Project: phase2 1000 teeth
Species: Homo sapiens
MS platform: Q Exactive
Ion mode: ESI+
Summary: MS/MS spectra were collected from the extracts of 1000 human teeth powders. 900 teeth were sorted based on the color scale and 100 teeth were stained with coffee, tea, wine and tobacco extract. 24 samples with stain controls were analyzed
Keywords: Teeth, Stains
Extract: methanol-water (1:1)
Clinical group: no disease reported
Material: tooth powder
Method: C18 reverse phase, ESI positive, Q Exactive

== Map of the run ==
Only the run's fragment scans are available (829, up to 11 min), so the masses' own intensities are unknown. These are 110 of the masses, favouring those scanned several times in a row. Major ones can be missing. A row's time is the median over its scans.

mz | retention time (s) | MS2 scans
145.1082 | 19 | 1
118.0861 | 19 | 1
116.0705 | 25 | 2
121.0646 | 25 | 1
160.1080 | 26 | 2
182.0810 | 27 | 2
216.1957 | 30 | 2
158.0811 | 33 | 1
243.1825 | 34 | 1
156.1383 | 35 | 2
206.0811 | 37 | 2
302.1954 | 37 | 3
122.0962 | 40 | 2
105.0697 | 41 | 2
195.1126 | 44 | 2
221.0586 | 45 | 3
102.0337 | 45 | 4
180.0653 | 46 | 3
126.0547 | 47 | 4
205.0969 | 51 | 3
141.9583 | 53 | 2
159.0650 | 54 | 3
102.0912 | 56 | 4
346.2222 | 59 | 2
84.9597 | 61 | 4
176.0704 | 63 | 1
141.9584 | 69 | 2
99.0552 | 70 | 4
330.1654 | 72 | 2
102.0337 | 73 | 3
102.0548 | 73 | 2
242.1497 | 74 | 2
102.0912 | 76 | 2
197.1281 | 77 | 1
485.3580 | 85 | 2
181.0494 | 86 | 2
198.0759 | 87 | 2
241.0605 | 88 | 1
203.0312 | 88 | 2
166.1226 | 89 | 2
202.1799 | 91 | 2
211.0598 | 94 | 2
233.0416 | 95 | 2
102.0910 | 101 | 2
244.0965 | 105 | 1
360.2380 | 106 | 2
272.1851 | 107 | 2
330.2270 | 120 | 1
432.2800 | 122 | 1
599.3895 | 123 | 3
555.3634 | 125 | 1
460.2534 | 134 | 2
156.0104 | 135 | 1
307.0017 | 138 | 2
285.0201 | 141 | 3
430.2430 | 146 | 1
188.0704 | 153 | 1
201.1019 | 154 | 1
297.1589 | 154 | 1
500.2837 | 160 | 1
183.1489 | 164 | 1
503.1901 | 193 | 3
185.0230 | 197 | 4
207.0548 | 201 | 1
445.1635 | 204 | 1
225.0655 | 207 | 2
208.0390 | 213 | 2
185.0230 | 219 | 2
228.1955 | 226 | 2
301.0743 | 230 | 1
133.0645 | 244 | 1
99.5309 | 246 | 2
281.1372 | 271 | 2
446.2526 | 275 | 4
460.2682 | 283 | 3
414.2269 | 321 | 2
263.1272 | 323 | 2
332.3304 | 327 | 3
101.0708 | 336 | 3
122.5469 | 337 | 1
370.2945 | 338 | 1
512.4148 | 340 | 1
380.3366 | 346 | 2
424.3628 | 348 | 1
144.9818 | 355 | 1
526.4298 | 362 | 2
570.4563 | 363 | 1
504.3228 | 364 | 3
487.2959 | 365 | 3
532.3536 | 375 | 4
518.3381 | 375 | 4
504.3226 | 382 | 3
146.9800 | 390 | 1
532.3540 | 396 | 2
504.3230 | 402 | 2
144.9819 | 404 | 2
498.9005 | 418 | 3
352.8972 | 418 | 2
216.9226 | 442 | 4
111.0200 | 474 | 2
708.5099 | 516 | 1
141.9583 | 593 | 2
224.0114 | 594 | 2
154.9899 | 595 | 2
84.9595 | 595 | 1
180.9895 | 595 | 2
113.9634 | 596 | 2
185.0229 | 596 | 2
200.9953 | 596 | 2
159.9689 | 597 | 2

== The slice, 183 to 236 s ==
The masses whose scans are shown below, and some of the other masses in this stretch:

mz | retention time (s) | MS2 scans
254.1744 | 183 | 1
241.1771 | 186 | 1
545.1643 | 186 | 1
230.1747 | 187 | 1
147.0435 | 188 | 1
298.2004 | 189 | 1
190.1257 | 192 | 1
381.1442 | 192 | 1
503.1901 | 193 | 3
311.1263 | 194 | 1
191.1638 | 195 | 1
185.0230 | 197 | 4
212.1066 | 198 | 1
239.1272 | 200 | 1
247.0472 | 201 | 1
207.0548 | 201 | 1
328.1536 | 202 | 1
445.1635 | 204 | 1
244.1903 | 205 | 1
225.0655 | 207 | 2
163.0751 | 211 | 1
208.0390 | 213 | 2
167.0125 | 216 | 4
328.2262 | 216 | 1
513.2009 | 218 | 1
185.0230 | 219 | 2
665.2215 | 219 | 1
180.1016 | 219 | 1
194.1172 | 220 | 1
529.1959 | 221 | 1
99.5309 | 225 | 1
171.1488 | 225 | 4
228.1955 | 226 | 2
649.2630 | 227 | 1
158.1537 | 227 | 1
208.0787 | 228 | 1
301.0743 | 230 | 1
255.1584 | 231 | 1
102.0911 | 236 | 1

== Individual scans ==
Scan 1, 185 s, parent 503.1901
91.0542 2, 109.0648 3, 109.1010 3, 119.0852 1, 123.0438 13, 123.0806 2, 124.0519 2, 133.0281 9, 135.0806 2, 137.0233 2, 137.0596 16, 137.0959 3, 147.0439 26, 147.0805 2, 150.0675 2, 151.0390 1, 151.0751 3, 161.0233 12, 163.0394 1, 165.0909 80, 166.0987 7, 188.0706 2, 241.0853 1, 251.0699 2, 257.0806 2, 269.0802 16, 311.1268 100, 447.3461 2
Ion formula probably C26H31O10+. Confidence 0.51.
Fragment ions: 123.0438 C7H7O2+ | 133.0281 C8H5O2+ | 137.0596 C8H9O2+ | 147.0439 C9H7O2+ | 161.0233 C9H5O3+ | 165.0909 C10H13O2+ | 269.0802 C16H13O4+ | 311.1268 C19H19O4+

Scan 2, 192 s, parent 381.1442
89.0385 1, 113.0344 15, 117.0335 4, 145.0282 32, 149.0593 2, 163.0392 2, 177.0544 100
Likely COc1cc(C=CC(=O)NC(Cc2c[nH]c3ccccc23)C(=O)O)ccc1O or a close isomer (C21H20N2O5, [M+H]+). Confidence 0.83.
Fragment ions: 113.0344 C4H5N2O2+ | 117.0335 C8H5O+ | 145.0282 C9H5O2+ | 177.0544 C10H9O3+
Possible structures for C21H20N2O5 [M+H]+ (probability): COc1cc(C=CC(=O)NC(Cc2c[nH]c3ccccc23)C(=O)O)ccc1O: 44% | COc1cc(C=CC(=O)OC(=O)C(N)Cc2c[nH]c3ccccc23)ccc1O (in silico): 5% | something else: 51%

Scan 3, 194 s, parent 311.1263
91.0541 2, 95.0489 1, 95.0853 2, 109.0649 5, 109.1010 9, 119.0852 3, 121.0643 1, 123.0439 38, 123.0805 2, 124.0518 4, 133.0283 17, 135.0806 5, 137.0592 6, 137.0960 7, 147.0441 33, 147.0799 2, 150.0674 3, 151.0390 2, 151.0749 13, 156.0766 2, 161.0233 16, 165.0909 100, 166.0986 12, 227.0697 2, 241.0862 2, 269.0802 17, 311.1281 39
Neutral losses: C3H6 to 269.0802. Formula candidates: C19H19O4+, score 0.50. If C19H19O4+: peaks explained: 269.0802 C16H13O4+, 165.0909 C10H13O2+, 161.0233 C9H5O3+, 151.0749 C9H11O2+, 147.0441 C9H7O2+, 137.0960 C9H13O+, 137.0592 C8H9O2+, 135.0806 C9H11O+, 133.0283 C8H5O2+, 123.0439 C7H7O2+, 109.1010 C8H13+, 109.0649 C7H9O+.

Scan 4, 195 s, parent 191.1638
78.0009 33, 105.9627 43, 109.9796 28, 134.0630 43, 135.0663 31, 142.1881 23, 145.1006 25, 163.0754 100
No annotation.

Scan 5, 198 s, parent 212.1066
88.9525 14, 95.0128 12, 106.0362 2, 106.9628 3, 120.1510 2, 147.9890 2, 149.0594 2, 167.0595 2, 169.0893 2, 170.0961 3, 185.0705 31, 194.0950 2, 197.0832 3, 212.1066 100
Small ions: 170.0961 C12H12N+.

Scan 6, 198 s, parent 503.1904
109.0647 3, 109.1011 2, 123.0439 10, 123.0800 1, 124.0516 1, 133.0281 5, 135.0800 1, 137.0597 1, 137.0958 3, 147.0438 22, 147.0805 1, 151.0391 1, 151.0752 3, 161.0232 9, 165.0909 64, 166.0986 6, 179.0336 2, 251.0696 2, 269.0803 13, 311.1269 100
Ion formula probably C26H31O10+. Confidence 0.51.
Fragment ions: 123.0439 C7H7O2+ | 133.0281 C8H5O2+ | 147.0438 C9H7O2+ | 161.0232 C9H5O3+ | 165.0909 C10H13O2+ | 269.0803 C16H13O4+ | 311.1269 C19H19O4+

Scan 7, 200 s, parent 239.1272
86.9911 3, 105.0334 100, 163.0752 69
Likely formula C13H18O4 ([M+H]+, ion C13H19O4+). Confidence 0.89. Class: Benzene and substituted derivatives.
Fragment ions: 105.0334 C7H5O+ | 163.0752 C10H11O2+ (loss of C3H8O2)
Possible structures for C13H18O4 [M+H]+ (probability): 2-(2-hydroxypropoxy)propyl benzoate, CC(O)COC(C)COC(=O)c1ccccc1: 24% | 1-(2-hydroxypropoxy)propan-2-yl benzoate, CC(O)COCC(C)OC(=O)c1ccccc1: 5% | 2-(1-hydroxypropan-2-yloxy)propyl benzoate, CC(CO)OC(C)COC(=O)c1ccccc1: 3% | something else: 68%

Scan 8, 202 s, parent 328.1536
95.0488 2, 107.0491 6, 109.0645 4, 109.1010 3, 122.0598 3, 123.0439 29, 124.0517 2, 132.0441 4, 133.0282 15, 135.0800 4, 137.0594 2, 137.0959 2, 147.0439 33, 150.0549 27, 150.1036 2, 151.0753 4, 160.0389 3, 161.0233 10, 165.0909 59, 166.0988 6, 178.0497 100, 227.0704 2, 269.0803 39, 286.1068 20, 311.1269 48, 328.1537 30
Composition C19H22NO4+; not identified further. Confidence 1.00.
Fragment ions: 107.0491 C7H7O+ | 109.0645 C7H9O+ | 123.0439 C7H7O2+ | 133.0282 C8H5O2+ | 147.0439 C9H7O2+ | 150.0549 C8H8NO2+ | 161.0233 C9H5O3+ | 165.0909 C10H13O2+ | 178.0497 C9H8NO3+ | 269.0803 C16H13O4+ (loss of C3H9N) | 286.1068 C16H16NO4+ (loss of C3H6) | 311.1269 C19H19O4+ (loss of NH3) | 328.1537 C19H22NO4+ precursor

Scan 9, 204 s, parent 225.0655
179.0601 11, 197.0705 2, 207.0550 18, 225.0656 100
[M+H]+ of C13H8N2O2, probably phenazine-1-carboxylic acid, O=C(O)c1cccc2nc3ccccc3nc12. Confidence 0.90.
Fragment ions: 179.0601 C12H7N2+ (loss of CH2O2) | 197.0705 C12H9N2O+ (loss of CO) | 207.0550 C13H7N2O+ (loss of H2O) | 225.0656 C13H9N2O2+ precursor
Possible structures for C13H8N2O2 [M+H]+ (probability): phenazine-1-carboxylic acid, O=C(O)c1cccc2nc3ccccc3nc12: 90% | something else: 10%

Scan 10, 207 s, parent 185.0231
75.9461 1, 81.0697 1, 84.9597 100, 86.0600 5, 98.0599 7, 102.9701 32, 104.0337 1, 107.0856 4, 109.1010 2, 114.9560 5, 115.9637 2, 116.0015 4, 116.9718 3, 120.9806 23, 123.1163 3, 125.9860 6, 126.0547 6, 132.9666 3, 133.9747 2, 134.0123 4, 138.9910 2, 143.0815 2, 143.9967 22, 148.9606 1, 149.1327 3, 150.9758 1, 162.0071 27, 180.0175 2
Likely calcium adduct ion: CaC5H9N2O3+. Confidence 0.93.

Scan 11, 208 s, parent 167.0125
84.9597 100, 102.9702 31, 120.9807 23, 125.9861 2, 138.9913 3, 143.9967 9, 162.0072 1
Likely inorganic or metal-containing ion. Confidence 0.80.

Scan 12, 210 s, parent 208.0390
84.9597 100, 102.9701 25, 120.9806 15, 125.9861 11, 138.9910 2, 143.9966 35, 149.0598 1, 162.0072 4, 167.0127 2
Likely calcium adduct ion: CaC7H10N3O2+. Confidence 0.80.

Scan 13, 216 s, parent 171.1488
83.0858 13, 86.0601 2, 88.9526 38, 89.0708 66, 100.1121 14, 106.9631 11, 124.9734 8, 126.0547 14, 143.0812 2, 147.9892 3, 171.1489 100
Likely formula C9H18N2O ([M+H]+, ion C9H19N2O+). Confidence 0.95.
Fragment ions: 83.0858 C6H11+ (loss of C3H8N2O) | 89.0708 C3H9N2O+ (loss of C6H10) | 100.1121 C6H14N+ (loss of C3H5NO) | 171.1489 C9H19N2O+ precursor
Possible structures for C9H18N2O [M+H]+ (probability): 2-amino-N-cyclohexylpropanamide, CC(N)C(=O)NC1CCCCC1: 14% | 1-Cyclohexyl-3-ethylurea, CCNC(=O)NC1CCCCC1: 6% | something else: 80%

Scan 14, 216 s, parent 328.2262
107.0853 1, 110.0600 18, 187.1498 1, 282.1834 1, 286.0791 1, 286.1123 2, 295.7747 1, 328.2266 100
Composition C21H30NO2+; not identified further. Confidence 0.99.
Fragment ions: 110.0600 C6H8NO+ | 328.2266 C21H30NO2+ precursor
Possible structures for C21H29NO2 [M+H]+ (probability): Norelgestromin, C#CC1(O)CCC2C3CCC4=CC(=NO)CCC4C3CCC21CC: 10% | something else: 90%

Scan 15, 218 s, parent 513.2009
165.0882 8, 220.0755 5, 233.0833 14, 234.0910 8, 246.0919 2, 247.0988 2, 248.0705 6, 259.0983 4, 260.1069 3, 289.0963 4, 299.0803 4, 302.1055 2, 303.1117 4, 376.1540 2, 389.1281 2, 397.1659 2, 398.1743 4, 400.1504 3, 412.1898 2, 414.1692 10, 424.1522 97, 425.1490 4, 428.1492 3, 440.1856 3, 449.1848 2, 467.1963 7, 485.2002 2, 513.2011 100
Ion formula probably C30H29N2O6+. A better scan would help confirm this.

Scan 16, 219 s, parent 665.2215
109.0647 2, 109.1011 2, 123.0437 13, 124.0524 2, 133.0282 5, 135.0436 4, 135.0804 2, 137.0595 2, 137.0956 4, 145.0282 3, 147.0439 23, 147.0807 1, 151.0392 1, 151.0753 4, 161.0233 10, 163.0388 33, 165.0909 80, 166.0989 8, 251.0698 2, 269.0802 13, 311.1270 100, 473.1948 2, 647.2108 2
Best formula C35H36O13 as [M+H]+; not identified further.
Fragment ions: 123.0437 C7H7O2+ | 133.0282 C8H5O2+ | 147.0439 C9H7O2+ | 161.0233 C9H5O3+ | 163.0388 C9H7O3+ | 165.0909 C10H13O2+ | 269.0802 C16H13O4+ | 311.1270 C19H19O4+

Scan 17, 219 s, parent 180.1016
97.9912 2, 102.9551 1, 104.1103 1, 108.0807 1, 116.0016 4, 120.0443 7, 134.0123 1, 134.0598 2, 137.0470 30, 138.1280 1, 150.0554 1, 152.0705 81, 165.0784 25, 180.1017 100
[M+H]+ of C10H13NO2; best candidate, uncertain: ethyl 4-(methylamino)benzoate, CCOC(=O)c1ccc(NC)cc1. Confidence 0.54. Class: Benzene and substituted derivatives.
Fragment ions: 120.0443 C7H6NO+ (loss of C3H8O) | 137.0470 C7H7NO2+• | 152.0705 C8H10NO2+ (loss of C2H4) | 165.0784 C9H11NO2+• | 180.1017 C10H14NO2+ precursor
Possible structures for C10H13NO2 [M+H]+ (probability): ethyl 4-(methylamino)benzoate, CCOC(=O)c1ccc(NC)cc1: 54% | something else: 46%

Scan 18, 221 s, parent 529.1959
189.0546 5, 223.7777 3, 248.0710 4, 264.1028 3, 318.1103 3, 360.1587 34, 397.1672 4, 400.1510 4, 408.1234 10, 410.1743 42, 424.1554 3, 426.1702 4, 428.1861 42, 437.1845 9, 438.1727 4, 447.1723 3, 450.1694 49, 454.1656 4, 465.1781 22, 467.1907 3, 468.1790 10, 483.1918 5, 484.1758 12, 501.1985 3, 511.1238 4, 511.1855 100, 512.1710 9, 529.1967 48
Likely formula C30H28N2O7 ([M+H]+, ion C30H29N2O7+). Confidence 0.72.
Fragment ions: 189.0546 C11H9O3+ | 248.0710 C16H10NO2+ | 360.1587 C23H22NO3+ | 408.1234 C26H18NO4+ | 410.1743 C27H24NO3+ | 426.1702 C27H24NO4+ | 428.1861 C27H26NO4+ | 437.1845 C28H25N2O3+ (loss of C2H4O4) | 450.1694 C29H24NO4+ (loss of CH5NO3) | 454.1656 C28H24NO5+ (loss of C2H5NO2) | 465.1781 C26H27NO7+• | 468.1790 C29H26NO5+ (loss of CH3NO2) | 483.1918 C29H27N2O5+ (loss of CH2O2) | 484.1758 C29H26NO6+ (loss of CH3NO) | 511.1855 C30H27N2O6+ (loss of H2O) | 512.1710 C30H26NO7+ (loss of NH3) | 529.1967 C30H29N2O7+ precursor

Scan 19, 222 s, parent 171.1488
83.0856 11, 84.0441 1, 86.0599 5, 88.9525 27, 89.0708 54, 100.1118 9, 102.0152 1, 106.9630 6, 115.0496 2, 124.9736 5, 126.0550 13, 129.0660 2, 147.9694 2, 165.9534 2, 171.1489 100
Likely formula C9H18N2O ([M+H]+, ion C9H19N2O+). Confidence 0.95.
Fragment ions: 83.0856 C6H11+ (loss of C3H8N2O) | 86.0599 C4H8NO+ (loss of C5H11N) | 89.0708 C3H9N2O+ (loss of C6H10) | 100.1118 C6H14N+ (loss of C3H5NO) | 171.1489 C9H19N2O+ precursor
Possible structures for C9H18N2O [M+H]+ (probability): 2-amino-N-cyclohexylpropanamide, CC(N)C(=O)NC1CCCCC1: 14% | 1-Cyclohexyl-3-ethylurea, CCNC(=O)NC1CCCCC1: 6% | something else: 80%

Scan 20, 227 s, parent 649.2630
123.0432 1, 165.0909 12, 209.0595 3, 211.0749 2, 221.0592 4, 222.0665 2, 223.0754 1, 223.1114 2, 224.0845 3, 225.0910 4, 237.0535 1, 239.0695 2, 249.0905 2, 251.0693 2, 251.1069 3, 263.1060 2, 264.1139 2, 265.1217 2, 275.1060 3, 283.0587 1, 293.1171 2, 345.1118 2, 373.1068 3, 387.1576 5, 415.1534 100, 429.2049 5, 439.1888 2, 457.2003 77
Ion formula probably C36H41O11+. Confidence 0.63.
Fragment ions: 165.0909 C10H13O2+ | 221.0592 C15H9O2+ | 387.1576 C25H23O4+ | 415.1534 C26H23O5+ | 429.2049 C28H29O4+ | 457.2003 C29H29O5+

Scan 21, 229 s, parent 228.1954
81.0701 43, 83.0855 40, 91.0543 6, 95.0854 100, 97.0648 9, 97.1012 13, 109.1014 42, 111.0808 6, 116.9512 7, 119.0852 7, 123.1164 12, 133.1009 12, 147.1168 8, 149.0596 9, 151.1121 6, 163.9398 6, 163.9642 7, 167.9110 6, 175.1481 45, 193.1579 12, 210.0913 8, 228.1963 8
Composition C13H26NO2+; not identified further. Confidence 1.00.
Fragment ions: 81.0701 C6H9+ | 83.0855 C6H11+ | 91.0543 C7H7+ | 95.0854 C7H11+ | 97.0648 C6H9O+ | 97.1012 C7H13+ | 109.1014 C8H13+ | 111.0808 C7H11O+ | 119.0852 C9H11+ | 123.1164 C9H15+ | 133.1009 C10H13+ | 147.1168 C11H15+ | 151.1121 C10H15O+ | 175.1481 C13H19+ (loss of 2 H2O + NH3) | 193.1579 C13H21O+ (loss of H2O + NH3) | 228.1963 C13H26NO2+ precursor

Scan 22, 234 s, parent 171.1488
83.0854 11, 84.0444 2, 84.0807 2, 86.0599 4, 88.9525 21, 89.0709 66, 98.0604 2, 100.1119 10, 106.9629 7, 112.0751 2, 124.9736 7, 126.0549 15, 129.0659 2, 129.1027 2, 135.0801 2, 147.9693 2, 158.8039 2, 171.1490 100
Likely formula C9H18N2O ([M+H]+, ion C9H19N2O+). Confidence 0.95.
Fragment ions: 83.0854 C6H11+ (loss of C3H8N2O) | 86.0599 C4H8NO+ (loss of C5H11N) | 89.0709 C3H9N2O+ (loss of C6H10) | 100.1119 C6H14N+ (loss of C3H5NO) | 171.1490 C9H19N2O+ precursor
Possible structures for C9H18N2O [M+H]+ (probability): 2-amino-N-cyclohexylpropanamide, CC(N)C(=O)NC1CCCCC1: 14% | 1-Cyclohexyl-3-ethylurea, CCNC(=O)NC1CCCCC1: 6% | something else: 80%

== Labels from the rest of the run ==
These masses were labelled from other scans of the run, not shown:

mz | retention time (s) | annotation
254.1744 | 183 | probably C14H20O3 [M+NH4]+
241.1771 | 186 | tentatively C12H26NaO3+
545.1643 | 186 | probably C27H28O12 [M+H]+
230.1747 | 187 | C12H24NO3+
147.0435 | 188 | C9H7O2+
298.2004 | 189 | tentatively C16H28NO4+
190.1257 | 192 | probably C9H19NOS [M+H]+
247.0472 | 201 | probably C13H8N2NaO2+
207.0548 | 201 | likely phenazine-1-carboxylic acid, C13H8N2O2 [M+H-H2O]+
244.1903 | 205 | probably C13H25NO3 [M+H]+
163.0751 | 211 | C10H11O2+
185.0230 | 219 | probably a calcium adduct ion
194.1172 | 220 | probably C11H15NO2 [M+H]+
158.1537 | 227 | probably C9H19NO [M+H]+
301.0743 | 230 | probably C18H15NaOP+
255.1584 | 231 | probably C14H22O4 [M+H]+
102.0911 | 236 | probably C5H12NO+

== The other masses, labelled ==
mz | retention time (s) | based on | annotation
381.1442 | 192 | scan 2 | likely COc1cc(C=CC(=O)NC(Cc2c[nH]c3ccccc23)C(=O)O)ccc1O or an isomer, C21H20N2O5 [M+H]+
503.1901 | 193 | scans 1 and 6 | tentatively C26H31O10+
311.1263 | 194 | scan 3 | no label
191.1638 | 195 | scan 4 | no label
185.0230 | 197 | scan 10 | probably a calcium adduct ion
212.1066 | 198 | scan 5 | no label
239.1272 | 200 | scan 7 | probably C13H18O4 [M+H]+
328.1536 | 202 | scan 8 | C19H22NO4+
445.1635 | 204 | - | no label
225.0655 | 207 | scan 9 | likely phenazine-1-carboxylic acid, C13H8N2O2 [M+H]+
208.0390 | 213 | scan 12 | probably a calcium adduct ion
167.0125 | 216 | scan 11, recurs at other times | probably an inorganic or metal-containing ion (perhaps background, or a peak's tail)
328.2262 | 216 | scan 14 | C21H30NO2+
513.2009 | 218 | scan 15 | tentatively C30H29N2O6+
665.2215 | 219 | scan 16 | probably C35H36O13 [M+H]+
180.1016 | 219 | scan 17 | tentatively ethyl 4-(methylamino)benzoate, C10H13NO2 [M+H]+
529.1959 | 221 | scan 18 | probably C30H28N2O7 [M+H]+
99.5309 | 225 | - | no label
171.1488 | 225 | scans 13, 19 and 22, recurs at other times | probably C9H18N2O [M+H]+ (perhaps background, or a peak's tail)
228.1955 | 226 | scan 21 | C13H26NO2+
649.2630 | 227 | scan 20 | tentatively C36H41O11+
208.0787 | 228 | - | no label